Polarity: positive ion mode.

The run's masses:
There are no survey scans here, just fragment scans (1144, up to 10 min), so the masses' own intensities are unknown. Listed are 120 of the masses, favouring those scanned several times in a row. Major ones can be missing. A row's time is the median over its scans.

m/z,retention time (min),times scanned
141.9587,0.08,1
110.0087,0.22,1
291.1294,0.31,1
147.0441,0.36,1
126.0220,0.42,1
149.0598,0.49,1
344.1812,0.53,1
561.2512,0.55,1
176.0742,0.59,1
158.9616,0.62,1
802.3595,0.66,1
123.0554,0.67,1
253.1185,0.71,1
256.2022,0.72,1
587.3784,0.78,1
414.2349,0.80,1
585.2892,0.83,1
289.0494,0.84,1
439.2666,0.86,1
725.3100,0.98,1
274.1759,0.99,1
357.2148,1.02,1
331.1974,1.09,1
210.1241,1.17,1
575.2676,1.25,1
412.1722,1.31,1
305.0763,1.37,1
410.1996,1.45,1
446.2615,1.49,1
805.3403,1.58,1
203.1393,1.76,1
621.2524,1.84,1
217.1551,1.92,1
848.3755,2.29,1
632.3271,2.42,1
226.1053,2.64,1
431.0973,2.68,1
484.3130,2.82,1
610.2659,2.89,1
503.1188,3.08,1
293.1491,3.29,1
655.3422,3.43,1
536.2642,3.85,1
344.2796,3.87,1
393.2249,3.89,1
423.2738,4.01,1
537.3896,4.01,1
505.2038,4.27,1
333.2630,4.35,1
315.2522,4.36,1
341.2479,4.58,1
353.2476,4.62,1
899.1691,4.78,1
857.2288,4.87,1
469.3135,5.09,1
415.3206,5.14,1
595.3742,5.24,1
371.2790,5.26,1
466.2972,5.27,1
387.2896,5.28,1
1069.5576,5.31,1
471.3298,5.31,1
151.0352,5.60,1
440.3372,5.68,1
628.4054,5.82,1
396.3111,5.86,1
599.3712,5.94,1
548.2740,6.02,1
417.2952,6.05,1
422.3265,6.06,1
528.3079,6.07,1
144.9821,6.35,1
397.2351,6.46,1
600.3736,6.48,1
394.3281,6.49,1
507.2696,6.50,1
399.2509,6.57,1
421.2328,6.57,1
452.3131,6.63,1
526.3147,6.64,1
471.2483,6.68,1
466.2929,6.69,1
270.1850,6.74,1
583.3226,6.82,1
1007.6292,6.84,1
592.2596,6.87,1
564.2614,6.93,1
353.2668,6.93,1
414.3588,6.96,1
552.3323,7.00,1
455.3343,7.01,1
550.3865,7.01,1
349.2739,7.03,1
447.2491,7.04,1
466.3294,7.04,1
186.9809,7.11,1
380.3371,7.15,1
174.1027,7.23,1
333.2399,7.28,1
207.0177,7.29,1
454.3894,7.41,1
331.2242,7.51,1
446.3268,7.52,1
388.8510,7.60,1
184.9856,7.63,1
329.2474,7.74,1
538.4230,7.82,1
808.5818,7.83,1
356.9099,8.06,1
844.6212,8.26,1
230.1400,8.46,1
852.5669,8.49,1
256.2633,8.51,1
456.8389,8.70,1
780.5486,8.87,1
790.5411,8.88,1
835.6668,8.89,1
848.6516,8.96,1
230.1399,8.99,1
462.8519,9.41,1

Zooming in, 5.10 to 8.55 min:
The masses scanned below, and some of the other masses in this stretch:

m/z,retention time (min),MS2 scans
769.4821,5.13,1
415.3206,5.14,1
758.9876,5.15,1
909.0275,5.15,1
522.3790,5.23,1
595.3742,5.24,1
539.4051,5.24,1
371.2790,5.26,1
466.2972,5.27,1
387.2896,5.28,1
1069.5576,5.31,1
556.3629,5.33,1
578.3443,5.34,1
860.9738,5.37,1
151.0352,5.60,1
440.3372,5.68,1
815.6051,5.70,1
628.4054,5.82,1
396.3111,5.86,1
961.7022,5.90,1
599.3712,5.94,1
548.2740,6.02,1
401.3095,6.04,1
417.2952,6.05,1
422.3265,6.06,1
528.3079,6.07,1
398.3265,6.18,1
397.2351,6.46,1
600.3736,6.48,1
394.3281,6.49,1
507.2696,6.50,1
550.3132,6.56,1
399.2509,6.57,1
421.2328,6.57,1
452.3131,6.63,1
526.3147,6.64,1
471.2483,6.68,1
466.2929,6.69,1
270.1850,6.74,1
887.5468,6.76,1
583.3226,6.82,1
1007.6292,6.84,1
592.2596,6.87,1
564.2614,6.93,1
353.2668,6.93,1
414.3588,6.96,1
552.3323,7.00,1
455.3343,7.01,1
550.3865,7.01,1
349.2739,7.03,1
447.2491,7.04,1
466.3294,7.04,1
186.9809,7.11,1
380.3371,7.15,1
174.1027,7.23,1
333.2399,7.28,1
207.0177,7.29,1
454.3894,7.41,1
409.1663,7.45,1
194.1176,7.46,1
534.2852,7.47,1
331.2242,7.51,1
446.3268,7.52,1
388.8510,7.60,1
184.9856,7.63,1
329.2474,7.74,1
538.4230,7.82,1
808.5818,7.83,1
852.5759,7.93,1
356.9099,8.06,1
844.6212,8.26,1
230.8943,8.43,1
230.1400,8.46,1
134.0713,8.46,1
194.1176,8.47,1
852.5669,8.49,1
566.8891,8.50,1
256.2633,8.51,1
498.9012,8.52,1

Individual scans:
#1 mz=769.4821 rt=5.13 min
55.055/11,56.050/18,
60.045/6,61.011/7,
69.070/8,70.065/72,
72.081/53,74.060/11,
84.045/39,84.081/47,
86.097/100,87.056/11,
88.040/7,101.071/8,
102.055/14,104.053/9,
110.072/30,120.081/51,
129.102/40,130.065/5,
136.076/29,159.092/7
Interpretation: Small ions: 159.092 C10H11N2+, 136.076 C8H10NO+, 130.065 C9H8N+, 129.102 C6H13N2O+, 120.081 C8H10N+, 110.072 C5H8N3+, 102.055 C4H8NO2+, 101.071 C4H9N2O+, 88.040 C3H6NO2+, 87.056 C3H7N2O+, 86.097 C5H12N+, 84.081 C5H10N+, 84.045 C4H6NO+, 74.060 C3H8NO+, 72.081 C4H10N+, 70.065 C4H8N+, 69.070 C5H9+, 60.045 C2H6NO+, 56.050 C3H6N+, 55.055 C4H7+. Commonly read as 136.076 (tyrosine immonium), 120.081 (phenylalanine immonium), 110.072 (histidine immonium), though other structures fit.

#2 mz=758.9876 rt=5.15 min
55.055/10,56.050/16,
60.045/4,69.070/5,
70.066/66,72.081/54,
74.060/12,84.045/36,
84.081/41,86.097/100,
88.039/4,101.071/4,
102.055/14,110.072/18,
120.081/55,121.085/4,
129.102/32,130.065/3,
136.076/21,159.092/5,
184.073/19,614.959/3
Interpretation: Small ions: 136.076 C8H10NO+, 129.102 C6H13N2O+, 120.081 C8H10N+, 110.072 C5H8N3+, 102.055 C4H8NO2+, 86.097 C5H12N+, 84.081 C5H10N+, 84.045 C4H6NO+, 74.060 C3H8NO+, 72.081 C4H10N+, 70.066 C4H8N+, 56.050 C3H6N+, 55.055 C4H7+. Commonly read as 136.076 (tyrosine immonium), 120.081 (phenylalanine immonium), 110.072 (histidine immonium), though other structures fit.

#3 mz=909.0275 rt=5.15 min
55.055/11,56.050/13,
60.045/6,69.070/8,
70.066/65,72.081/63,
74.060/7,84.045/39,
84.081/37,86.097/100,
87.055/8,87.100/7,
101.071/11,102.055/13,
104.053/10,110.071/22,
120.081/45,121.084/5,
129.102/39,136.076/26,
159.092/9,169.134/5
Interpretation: Small ions: 169.134 C9H17N2O+, 159.092 C10H11N2+, 136.076 C8H10NO+, 129.102 C6H13N2O+, 120.081 C8H10N+, 110.071 C5H8N3+, 102.055 C4H8NO2+, 101.071 C4H9N2O+, 87.055 C3H7N2O+, 86.097 C5H12N+, 84.081 C5H10N+, 84.045 C4H6NO+, 74.060 C3H8NO+, 72.081 C4H10N+, 70.066 C4H8N+, 69.070 C5H9+, 60.045 C2H6NO+, 56.050 C3H6N+, 55.055 C4H7+. Commonly read as 136.076 (tyrosine immonium), 120.081 (phenylalanine immonium), 110.071 (histidine immonium), though other structures fit.

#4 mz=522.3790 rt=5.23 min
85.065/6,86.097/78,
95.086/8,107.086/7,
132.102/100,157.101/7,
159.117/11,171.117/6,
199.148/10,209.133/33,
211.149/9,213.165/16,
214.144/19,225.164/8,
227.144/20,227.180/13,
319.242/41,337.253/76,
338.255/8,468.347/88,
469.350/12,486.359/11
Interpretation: Leucocholic acid, CC(C)CC(NC(=O)CCC(C)C1CCC2C3C(O)CC4CC(O)CCC4(C)C3CC(O)C12C)C(=O)O or a close isomer (C30H51NO6, [M+H]+). Likely class: Steroids and steroid derivatives.
Structure candidates for C30H51NO6 [M+H]+, most likely first: 8% Leucocholic acid, CC(C)CC(NC(=O)CCC(C)C1CCC2C3C(O)CC4CC(O)CCC4(C)C3CC(O)C12C)C(=O)O | 6% Ile-CA, CCC(C)C(NC(=O)CCC(C)C1CCC2C3C(O)CC4CC(O)CCC4(C)C3CC(O)C12C)C(=O)O | 6% CC(CCC(=O)NCCCCCC(=O)O)C1CCC2C3C(O)CC4CC(O)CCC4(C)C3CC(O)C12C | 3% CCC(C)C(NC(=O)CCC(C)C1CCC2C3CC(O)C4CC(O)CCC4(C)C3CC(O)C12C)C(=O)O | 3% COC(=O)C(NC(=O)CCC(C)C1CCC2C3C(O)CC4CC(O)CCC4(C)C3CC(O)C12C)C(C)C | 74% not listed
Peaks: 486.359 = C30H48NO4+ (2 H2O lost) | 468.347 = C30H46NO3+ (3 H2O lost) | 227.180 = C17H23+ | 227.144 = C16H19O+ | 225.164 = C17H21+ | 214.144 = C11H20NO3+ | 211.149 = C16H19+ | 209.133 = C16H17+ | 199.148 = C15H19+ | 171.117 = C13H15+ | 159.117 = C12H15+ | 157.101 = C12H13+ | 132.102 = C6H14NO2+ | 107.086 = C8H11+ | 95.086 = C7H11+ | 86.097 = C5H12N+ | 85.065 = C5H9O+

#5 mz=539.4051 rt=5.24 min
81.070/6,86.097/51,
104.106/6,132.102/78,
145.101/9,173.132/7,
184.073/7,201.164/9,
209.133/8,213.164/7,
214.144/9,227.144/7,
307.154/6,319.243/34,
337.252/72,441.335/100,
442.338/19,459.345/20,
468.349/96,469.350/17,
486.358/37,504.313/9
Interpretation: Elutes with scan 4, and the two masses fit one molecule, C30H51NO6, as [M+H]+ there and [M+NH4]+ here. [M+NH4]+ of C30H51NO6; probably Leucocholic acid, CC(C)CC(NC(=O)CCC(C)C1CCC2C3C(O)CC4CC(O)CCC4(C)C3CC(O)C12C)C(=O)O or a near isomer. Likely class: Steroids and steroid derivatives.
Peaks: 486.358 = C30H48NO4+ (2 H2O + NH3 lost) | 468.349 = C30H46NO3+ | 459.345 = C24H47N2O6+ (C6H8 lost) | 227.144 = C16H19O+ | 214.144 = C11H20NO3+ | 213.164 = C16H21+ | 209.133 = C16H17+ | 201.164 = C15H21+ | 173.132 = C13H17+ | 145.101 = C11H13+ | 132.102 = C6H14NO2+ | 104.106 = C5H14NO+ | 86.097 = C5H12N+ | 81.070 = C6H9+

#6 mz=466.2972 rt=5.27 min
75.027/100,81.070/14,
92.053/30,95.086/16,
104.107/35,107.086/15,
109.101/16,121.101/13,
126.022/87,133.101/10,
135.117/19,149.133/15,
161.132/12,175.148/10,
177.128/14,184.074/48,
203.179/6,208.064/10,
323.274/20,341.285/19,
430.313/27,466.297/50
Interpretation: Tentative formulas, best first: C26H44NO4S+, score 0.51. If C26H44NO4S+: fragment formulas: 341.285 C24H37O+, 323.274 C24H35+, 208.064 C7H14NO4S+, 203.179 C15H23+, 177.128 C12H17O+, 175.148 C13H19+, 161.132 C12H17+, 149.133 C11H17+, 135.117 C10H15+, 133.101 C10H13+, 126.022 C2H8NO3S+, 121.101 C9H13+, 109.101 C8H13+, 107.086 C8H11+, 104.107 C5H14NO+, 95.086 C7H11+, 92.053 C3H10NS+, 81.070 C6H9+, 75.027 C3H7S+.

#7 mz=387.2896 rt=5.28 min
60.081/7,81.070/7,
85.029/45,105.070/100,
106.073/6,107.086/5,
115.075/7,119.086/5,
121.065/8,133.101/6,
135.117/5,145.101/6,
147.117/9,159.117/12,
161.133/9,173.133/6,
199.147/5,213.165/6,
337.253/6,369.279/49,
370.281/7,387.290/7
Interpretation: The ion is C25H39O3+. Likely class: Steroids and steroid derivatives.
Peaks: 387.290 = C25H39O3+ (precursor) | 369.279 = C25H37O2+ (H2O lost) | 337.253 = C24H33O+ | 213.165 = C16H21+ (C9H18O3 lost) | 199.147 = C15H19+ (C10H20O3 lost) | 173.133 = C13H17+ | 161.133 = C12H17+ | 159.117 = C12H15+ | 147.117 = C11H15+ | 145.101 = C11H13+ | 135.117 = C10H15+ | 133.101 = C10H13+ | 121.065 = C8H9O+ | 119.086 = C9H11+ | 115.075 = C6H11O2+ | 107.086 = C8H11+ | 105.070 = C8H9+ | 85.029 = C4H5O2+ | 81.070 = C6H9+

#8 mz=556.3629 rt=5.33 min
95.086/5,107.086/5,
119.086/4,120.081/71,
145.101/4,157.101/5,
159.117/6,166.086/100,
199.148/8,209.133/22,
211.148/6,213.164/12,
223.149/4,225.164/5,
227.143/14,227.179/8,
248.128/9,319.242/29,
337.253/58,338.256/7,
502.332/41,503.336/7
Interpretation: [M+H]+ of Phe-CA (C33H49NO6); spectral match. CC(CCC(=O)NC(Cc1ccccc1)C(=O)O)C1CCC2C3C(O)CC4CC(O)CCC4(C)C3CC(O)C12C.
Peaks: 502.332 = C33H44NO3+ (3 H2O lost) | 337.253 = C24H33O+ | 319.242 = C24H31+ | 248.128 = C14H18NO3+ (*C(C)CCC(=O)NC(Cc1ccccc1)C(=O)O) | 227.179 = C17H23+ | 227.143 = C16H19O+ | 225.164 = C17H21+ | 223.149 = C17H19+ | 213.164 = C16H21+ | 211.148 = C16H19+ | 209.133 = C16H17+ | 199.148 = C15H19+ | 166.086 = C9H12NO2+ (*NC(Cc1ccccc1)C(=O)O) | 159.117 = C12H15+ | 157.101 = C12H13+ | 145.101 = C11H13+ | 120.081 = C8H10N+ phenylalanine immonium | 119.086 = C9H11+ | 107.086 = C8H11+ | 95.086 = C7H11+

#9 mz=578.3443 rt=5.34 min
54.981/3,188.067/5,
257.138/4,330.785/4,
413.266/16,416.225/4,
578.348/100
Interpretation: Comes out with scan 8, and the two masses fit one molecule, C33H49NO6, as [M+H]+ there and [M+Na]+ here. [M+Na]+ of C33H49NO6; probably Phe-CA, CC(CCC(=O)NC(Cc1ccccc1)C(=O)O)C1CCC2C3C(O)CC4CC(O)CCC4(C)C3CC(O)C12C or a near isomer.
Structure candidates for C33H49NO6 [M+Na]+, most likely first: 22% Phe-CA, CC(CCC(=O)NC(Cc1ccccc1)C(=O)O)C1CCC2C3C(O)CC4CC(O)CCC4(C)C3CC(O)C12C | 11% CC(CCC(=O)NCC(=O)OCc1ccccc1)C1CCC2C3C(O)CC4CC(O)CCC4(C)C3CC(O)C12C | 7% COC(=O)C(NC(=O)CCC(C)C1CCC2C3C(O)CC4CC(O)CCC4(C)C3CC(O)C12C)c1ccccc1 | 60% not listed
Peaks: 578.348 = C33H49NNaO6+ (precursor) | 413.266 = C24H38NaO4+ (C9H11NO2 lost) | 257.138 = C13H21O5+ | 188.067 = C9H11NNaO2+

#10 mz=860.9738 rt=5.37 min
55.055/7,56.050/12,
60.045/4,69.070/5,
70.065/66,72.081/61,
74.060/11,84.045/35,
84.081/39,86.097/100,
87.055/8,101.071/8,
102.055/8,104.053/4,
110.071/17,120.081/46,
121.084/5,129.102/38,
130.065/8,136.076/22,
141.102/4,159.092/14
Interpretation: Small ions: 159.092 C10H11N2+, 136.076 C8H10NO+, 130.065 C9H8N+, 129.102 C6H13N2O+, 120.081 C8H10N+, 110.071 C5H8N3+, 102.055 C4H8NO2+, 101.071 C4H9N2O+, 87.055 C3H7N2O+, 86.097 C5H12N+, 84.081 C5H10N+, 84.045 C4H6NO+, 74.060 C3H8NO+, 72.081 C4H10N+, 70.065 C4H8N+, 56.050 C3H6N+, 55.055 C4H7+. Commonly read as 136.076 (tyrosine immonium), 120.081 (phenylalanine immonium), 110.071 (histidine immonium), though other structures fit.

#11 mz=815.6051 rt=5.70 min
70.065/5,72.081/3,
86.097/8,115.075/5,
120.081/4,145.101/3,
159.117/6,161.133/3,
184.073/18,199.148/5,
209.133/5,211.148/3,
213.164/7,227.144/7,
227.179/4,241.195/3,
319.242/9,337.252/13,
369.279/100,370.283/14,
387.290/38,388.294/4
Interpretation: Small ions: 159.117 C12H15+, 86.097 C5H12N+.

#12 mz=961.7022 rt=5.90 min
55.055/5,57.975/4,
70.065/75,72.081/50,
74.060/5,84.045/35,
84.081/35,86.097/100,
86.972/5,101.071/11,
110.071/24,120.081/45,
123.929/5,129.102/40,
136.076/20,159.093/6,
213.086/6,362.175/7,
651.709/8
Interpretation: Small ions: 136.076 C8H10NO+, 129.102 C6H13N2O+, 120.081 C8H10N+, 110.071 C5H8N3+, 101.071 C4H9N2O+, 86.097 C5H12N+, 84.081 C5H10N+, 84.045 C4H6NO+, 72.081 C4H10N+, 70.065 C4H8N+. Commonly read as 136.076 (tyrosine immonium), 120.081 (phenylalanine immonium), 110.071 (histidine immonium), though other structures fit.

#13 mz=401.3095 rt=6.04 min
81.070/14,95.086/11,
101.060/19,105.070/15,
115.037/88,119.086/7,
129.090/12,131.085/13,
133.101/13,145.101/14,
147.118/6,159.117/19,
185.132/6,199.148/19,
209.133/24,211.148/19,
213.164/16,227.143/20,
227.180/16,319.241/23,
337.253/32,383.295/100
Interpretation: Small ions: 159.117 C12H15+, 147.118 C11H15+, 145.101 C11H13+, 133.101 C10H13+, 131.085 C10H11+, 119.086 C9H11+, 105.070 C8H9+, 101.060 C5H9O2+, 95.086 C7H11+, 81.070 C6H9+.

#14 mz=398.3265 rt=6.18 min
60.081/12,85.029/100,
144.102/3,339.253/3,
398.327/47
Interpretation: The ion is C23H44NO4+. Likely class: Fatty Acyls.
Peaks: 398.327 = C23H44NO4+ (precursor) | 85.029 = C4H5O2+ | 60.081 = C3H10N+

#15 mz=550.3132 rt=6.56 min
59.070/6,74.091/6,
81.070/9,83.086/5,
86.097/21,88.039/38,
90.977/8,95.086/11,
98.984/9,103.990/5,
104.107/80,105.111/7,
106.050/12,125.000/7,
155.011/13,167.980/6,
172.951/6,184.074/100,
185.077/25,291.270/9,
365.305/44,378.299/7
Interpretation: Probably LPS 20:2, C26H48NO9P, as [M+H]+.
Peaks: 365.305 = C23H41O3+ (C3H8NO6P lost) | 184.074 = C5H15NO4P+ | 155.011 = C3H8O5P+ | 125.000 = C2H6O4P+ | 106.050 = C3H8NO3+ | 104.107 = C5H14NO+ | 98.984 = H4O4P+ | 95.086 = C7H11+ | 88.039 = C3H6NO2+ | 86.097 = C5H12N+ | 83.086 = C6H11+ | 81.070 = C6H9+

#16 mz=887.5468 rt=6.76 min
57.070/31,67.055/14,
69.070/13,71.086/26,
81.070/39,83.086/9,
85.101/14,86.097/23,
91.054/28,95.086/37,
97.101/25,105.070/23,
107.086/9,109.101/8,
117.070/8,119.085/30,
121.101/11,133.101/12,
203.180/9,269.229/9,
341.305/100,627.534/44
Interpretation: Small ions: 133.101 C10H13+, 121.101 C9H13+, 119.085 C9H11+, 117.070 C9H9+, 109.101 C8H13+, 107.086 C8H11+, 105.070 C8H9+, 97.101 C7H13+, 95.086 C7H11+, 91.054 C7H7+, 86.097 C5H12N+, 85.101 C6H13+, 83.086 C6H11+, 81.070 C6H9+, 71.086 C5H11+, 69.070 C5H9+, 67.055 C5H7+, 57.070 C4H9+. Commonly read as 91.054 (benzyl or tropylium), 86.097 (leucine or isoleucine immonium), though other structures fit.

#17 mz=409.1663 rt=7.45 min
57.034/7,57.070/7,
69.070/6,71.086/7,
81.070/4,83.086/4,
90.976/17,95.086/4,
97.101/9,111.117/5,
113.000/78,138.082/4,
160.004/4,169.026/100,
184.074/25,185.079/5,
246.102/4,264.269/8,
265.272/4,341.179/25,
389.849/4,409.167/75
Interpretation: Tentative formulas, best first: C19H30NaO6S+, score 0.10. Small ions: 111.117 C8H15+, 97.101 C7H13+, 71.086 C5H11+, 69.070 C5H9+, 57.070 C4H9+, 57.034 C3H5O+.

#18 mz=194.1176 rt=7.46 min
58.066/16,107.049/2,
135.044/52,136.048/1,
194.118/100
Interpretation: [M]+ of C11H16NO2; best candidate, uncertain: (4-carboxyphenyl)methyl-trimethylazanium, C[N+](C)(C)Cc1ccc(C(=O)O)cc1.
Structure candidates for C11H16NO2 [M]+, most likely first: 58% (4-carboxyphenyl)methyl-trimethylazanium, C[N+](C)(C)Cc1ccc(C(=O)O)cc1 | 6% (3-carboxyphenyl)methyl-trimethylazanium, C[N+](C)(C)Cc1cccc(C(=O)O)c1 | 36% not listed
Peaks: 194.118 = C11H16NO2+ (precursor) | 135.044 = C8H7O2+ (C3H9N lost) | 107.049 = C7H7O+ (C4H9NO lost) | 58.066 = C3H8N+ (C8H8O2 lost)

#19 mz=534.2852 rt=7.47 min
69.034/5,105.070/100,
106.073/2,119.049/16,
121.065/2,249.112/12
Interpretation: Tentative formulas, best first: C32H40NO6+, score 0.71. If C32H40NO6+: assigned ions: 249.112 C14H17O4+, 119.049 C8H7O+, 105.070 C8H9+, 69.034 C4H5O+.

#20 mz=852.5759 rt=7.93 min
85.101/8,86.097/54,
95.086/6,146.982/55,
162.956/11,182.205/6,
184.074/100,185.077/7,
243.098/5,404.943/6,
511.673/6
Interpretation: Small ions: 95.086 C7H11+, 86.097 C5H12N+, 85.101 C6H13+.

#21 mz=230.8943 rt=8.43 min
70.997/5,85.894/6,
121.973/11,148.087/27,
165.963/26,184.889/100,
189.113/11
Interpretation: Reads as inorganic or metal-containing ion.

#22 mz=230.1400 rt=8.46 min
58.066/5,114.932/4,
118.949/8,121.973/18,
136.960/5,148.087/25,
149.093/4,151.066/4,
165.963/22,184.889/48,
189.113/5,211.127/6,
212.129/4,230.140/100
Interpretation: Tentative composition C12H16N5+. Another ion of the same compound would help confirm this.

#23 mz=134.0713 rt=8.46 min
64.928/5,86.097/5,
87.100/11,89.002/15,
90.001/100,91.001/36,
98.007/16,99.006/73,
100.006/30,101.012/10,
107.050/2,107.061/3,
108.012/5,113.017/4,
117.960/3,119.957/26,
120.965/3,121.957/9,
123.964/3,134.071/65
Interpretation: Tentative composition C7H8N3+. This spectrum alone may not be enough to confirm it. Some main peaks are unassigned, so the spectrum may be mixed.

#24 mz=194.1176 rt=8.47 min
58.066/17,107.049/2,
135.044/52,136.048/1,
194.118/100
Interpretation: [M]+ of C11H16NO2; best candidate, uncertain: (4-carboxyphenyl)methyl-trimethylazanium, C[N+](C)(C)Cc1ccc(C(=O)O)cc1.
Structure candidates for C11H16NO2 [M]+, most likely first: 58% (4-carboxyphenyl)methyl-trimethylazanium, C[N+](C)(C)Cc1ccc(C(=O)O)cc1 | 6% (3-carboxyphenyl)methyl-trimethylazanium, C[N+](C)(C)Cc1cccc(C(=O)O)c1 | 36% not listed
Peaks: 194.118 = C11H16NO2+ (precursor) | 135.044 = C8H7O2+ (C3H9N lost) | 107.049 = C7H7O+ (C4H9NO lost) | 58.066 = C3H8N+ (C8H8O2 lost)

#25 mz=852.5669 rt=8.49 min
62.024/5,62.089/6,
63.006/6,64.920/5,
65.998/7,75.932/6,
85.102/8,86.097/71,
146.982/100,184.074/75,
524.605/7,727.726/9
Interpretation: Small ions: 86.097 C5H12N+, 85.102 C6H13+.

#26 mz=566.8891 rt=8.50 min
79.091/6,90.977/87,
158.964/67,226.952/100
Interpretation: Reads as salt cluster ion.

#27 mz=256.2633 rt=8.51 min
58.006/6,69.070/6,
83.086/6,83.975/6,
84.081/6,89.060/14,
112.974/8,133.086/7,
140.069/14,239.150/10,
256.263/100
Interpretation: The ion is C16H34NO+. A better scan would help confirm this.

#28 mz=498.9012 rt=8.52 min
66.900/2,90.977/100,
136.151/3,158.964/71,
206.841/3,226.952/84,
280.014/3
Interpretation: Reads as salt cluster ion.

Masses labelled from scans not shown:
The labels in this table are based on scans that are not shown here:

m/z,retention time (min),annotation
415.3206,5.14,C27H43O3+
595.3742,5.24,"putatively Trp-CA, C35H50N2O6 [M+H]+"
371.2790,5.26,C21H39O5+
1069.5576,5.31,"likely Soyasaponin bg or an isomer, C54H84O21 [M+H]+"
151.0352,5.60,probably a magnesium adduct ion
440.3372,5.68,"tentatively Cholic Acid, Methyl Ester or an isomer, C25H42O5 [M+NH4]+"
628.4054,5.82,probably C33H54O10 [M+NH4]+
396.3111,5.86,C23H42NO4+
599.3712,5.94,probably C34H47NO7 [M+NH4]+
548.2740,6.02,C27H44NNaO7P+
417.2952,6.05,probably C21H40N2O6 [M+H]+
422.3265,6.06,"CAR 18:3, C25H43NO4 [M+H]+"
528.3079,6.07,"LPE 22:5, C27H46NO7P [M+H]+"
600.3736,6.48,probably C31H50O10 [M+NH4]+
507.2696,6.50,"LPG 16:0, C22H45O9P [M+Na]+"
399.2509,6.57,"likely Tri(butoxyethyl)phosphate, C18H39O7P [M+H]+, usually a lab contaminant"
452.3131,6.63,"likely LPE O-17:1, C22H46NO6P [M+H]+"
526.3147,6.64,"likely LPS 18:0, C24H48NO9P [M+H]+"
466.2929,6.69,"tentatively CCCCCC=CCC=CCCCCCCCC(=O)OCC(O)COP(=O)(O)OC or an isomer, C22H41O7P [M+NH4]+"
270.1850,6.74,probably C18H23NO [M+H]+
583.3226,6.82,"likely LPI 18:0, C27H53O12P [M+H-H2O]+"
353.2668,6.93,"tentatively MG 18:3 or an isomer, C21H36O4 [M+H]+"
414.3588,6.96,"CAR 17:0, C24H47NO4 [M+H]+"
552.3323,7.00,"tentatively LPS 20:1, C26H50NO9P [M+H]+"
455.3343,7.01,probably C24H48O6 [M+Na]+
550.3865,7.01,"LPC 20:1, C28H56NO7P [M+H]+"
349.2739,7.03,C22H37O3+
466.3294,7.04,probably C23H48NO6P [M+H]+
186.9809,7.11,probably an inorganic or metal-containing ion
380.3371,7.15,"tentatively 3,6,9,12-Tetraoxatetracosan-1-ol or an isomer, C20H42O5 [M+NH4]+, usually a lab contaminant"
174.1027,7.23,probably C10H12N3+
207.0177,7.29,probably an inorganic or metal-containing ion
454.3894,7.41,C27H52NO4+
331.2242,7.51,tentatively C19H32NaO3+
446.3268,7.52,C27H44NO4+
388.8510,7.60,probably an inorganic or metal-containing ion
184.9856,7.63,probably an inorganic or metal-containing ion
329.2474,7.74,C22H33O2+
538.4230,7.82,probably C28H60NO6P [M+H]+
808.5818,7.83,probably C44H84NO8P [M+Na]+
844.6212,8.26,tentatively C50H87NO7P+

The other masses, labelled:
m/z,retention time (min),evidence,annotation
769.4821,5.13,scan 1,unassigned
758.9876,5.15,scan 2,unassigned
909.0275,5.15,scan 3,unassigned
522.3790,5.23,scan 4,"Leucocholic acid or an isomer, C30H51NO6 [M+H]+"
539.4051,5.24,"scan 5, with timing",probably [M+NH4]+ of the molecule that gives 522.3790 (Leucocholic acid or an isomer)
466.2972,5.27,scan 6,unassigned
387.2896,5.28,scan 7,C25H39O3+
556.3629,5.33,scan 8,"putatively Phe-CA, C33H49NO6 [M+H]+"
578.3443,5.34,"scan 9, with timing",probably [M+Na]+ of the molecule that gives 556.3629 (putatively Phe-CA)
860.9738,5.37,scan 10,unassigned
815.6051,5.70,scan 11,unassigned
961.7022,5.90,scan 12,unassigned
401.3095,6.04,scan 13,unassigned
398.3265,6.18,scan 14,C23H44NO4+
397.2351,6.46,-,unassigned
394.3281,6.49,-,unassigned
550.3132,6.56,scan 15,"likely LPS 20:2, C26H48NO9P [M+H]+"
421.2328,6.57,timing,"probably [M+Na]+ of the molecule that gives 399.2509 (likely Tri(butoxyethyl)phosphate), usually a lab contaminant"
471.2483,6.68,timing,probably [M+Na]+ of the molecule that gives 466.2929 (tentatively CCCCCC=CCC=CCCCCCCCC(=O)OCC(O)COP(=O)(O)OC or an isomer)
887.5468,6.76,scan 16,unassigned
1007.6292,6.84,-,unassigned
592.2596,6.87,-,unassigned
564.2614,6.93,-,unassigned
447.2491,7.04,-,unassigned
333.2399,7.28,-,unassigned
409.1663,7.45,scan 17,unassigned
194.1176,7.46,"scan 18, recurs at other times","tentatively (4-carboxyphenyl)methyl-trimethylazanium, C11H16NO2 [M]+, usually a lab contaminant (perhaps background, or a peak's tail)"
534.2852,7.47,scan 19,unassigned
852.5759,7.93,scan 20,unassigned
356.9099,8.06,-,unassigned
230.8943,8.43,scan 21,probably an inorganic or metal-containing ion
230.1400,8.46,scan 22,tentatively C12H16N5+
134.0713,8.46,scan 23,tentatively C7H8N3+ (the spectrum may be mixed)
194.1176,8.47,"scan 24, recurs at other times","tentatively (4-carboxyphenyl)methyl-trimethylazanium, C11H16NO2 [M]+, usually a lab contaminant (perhaps background, or a peak's tail)"
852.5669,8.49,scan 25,unassigned
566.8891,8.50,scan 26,probably a salt cluster ion
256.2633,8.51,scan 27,probably C16H34NO+
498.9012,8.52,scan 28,probably a salt cluster ion

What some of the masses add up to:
- At 5.23 min, 2 masses probably come from one molecule, Leucocholic acid or an isomer (C30H51NO6): 522.3790 [M+H]+ and 539.4051 [M+NH4]+.
- At 5.33 min, 2 masses probably come from one molecule, putatively Phe-CA (C33H49NO6): 556.3629 [M+H]+ and 578.3443 [M+Na]+.
- At 6.57 min, 2 masses probably come from one molecule, likely Tri(butoxyethyl)phosphate (C18H39O7P), usually a lab contaminant: 399.2509 [M+H]+ and 421.2328 [M+Na]+.
- At 6.69 min, 2 masses probably come from one molecule, tentatively CCCCCC=CCC=CCCCCCCCC(=O)OCC(O)COP(=O)(O)OC or an isomer (C22H41O7P): 466.2929 [M+NH4]+ and 471.2483 [M+Na]+.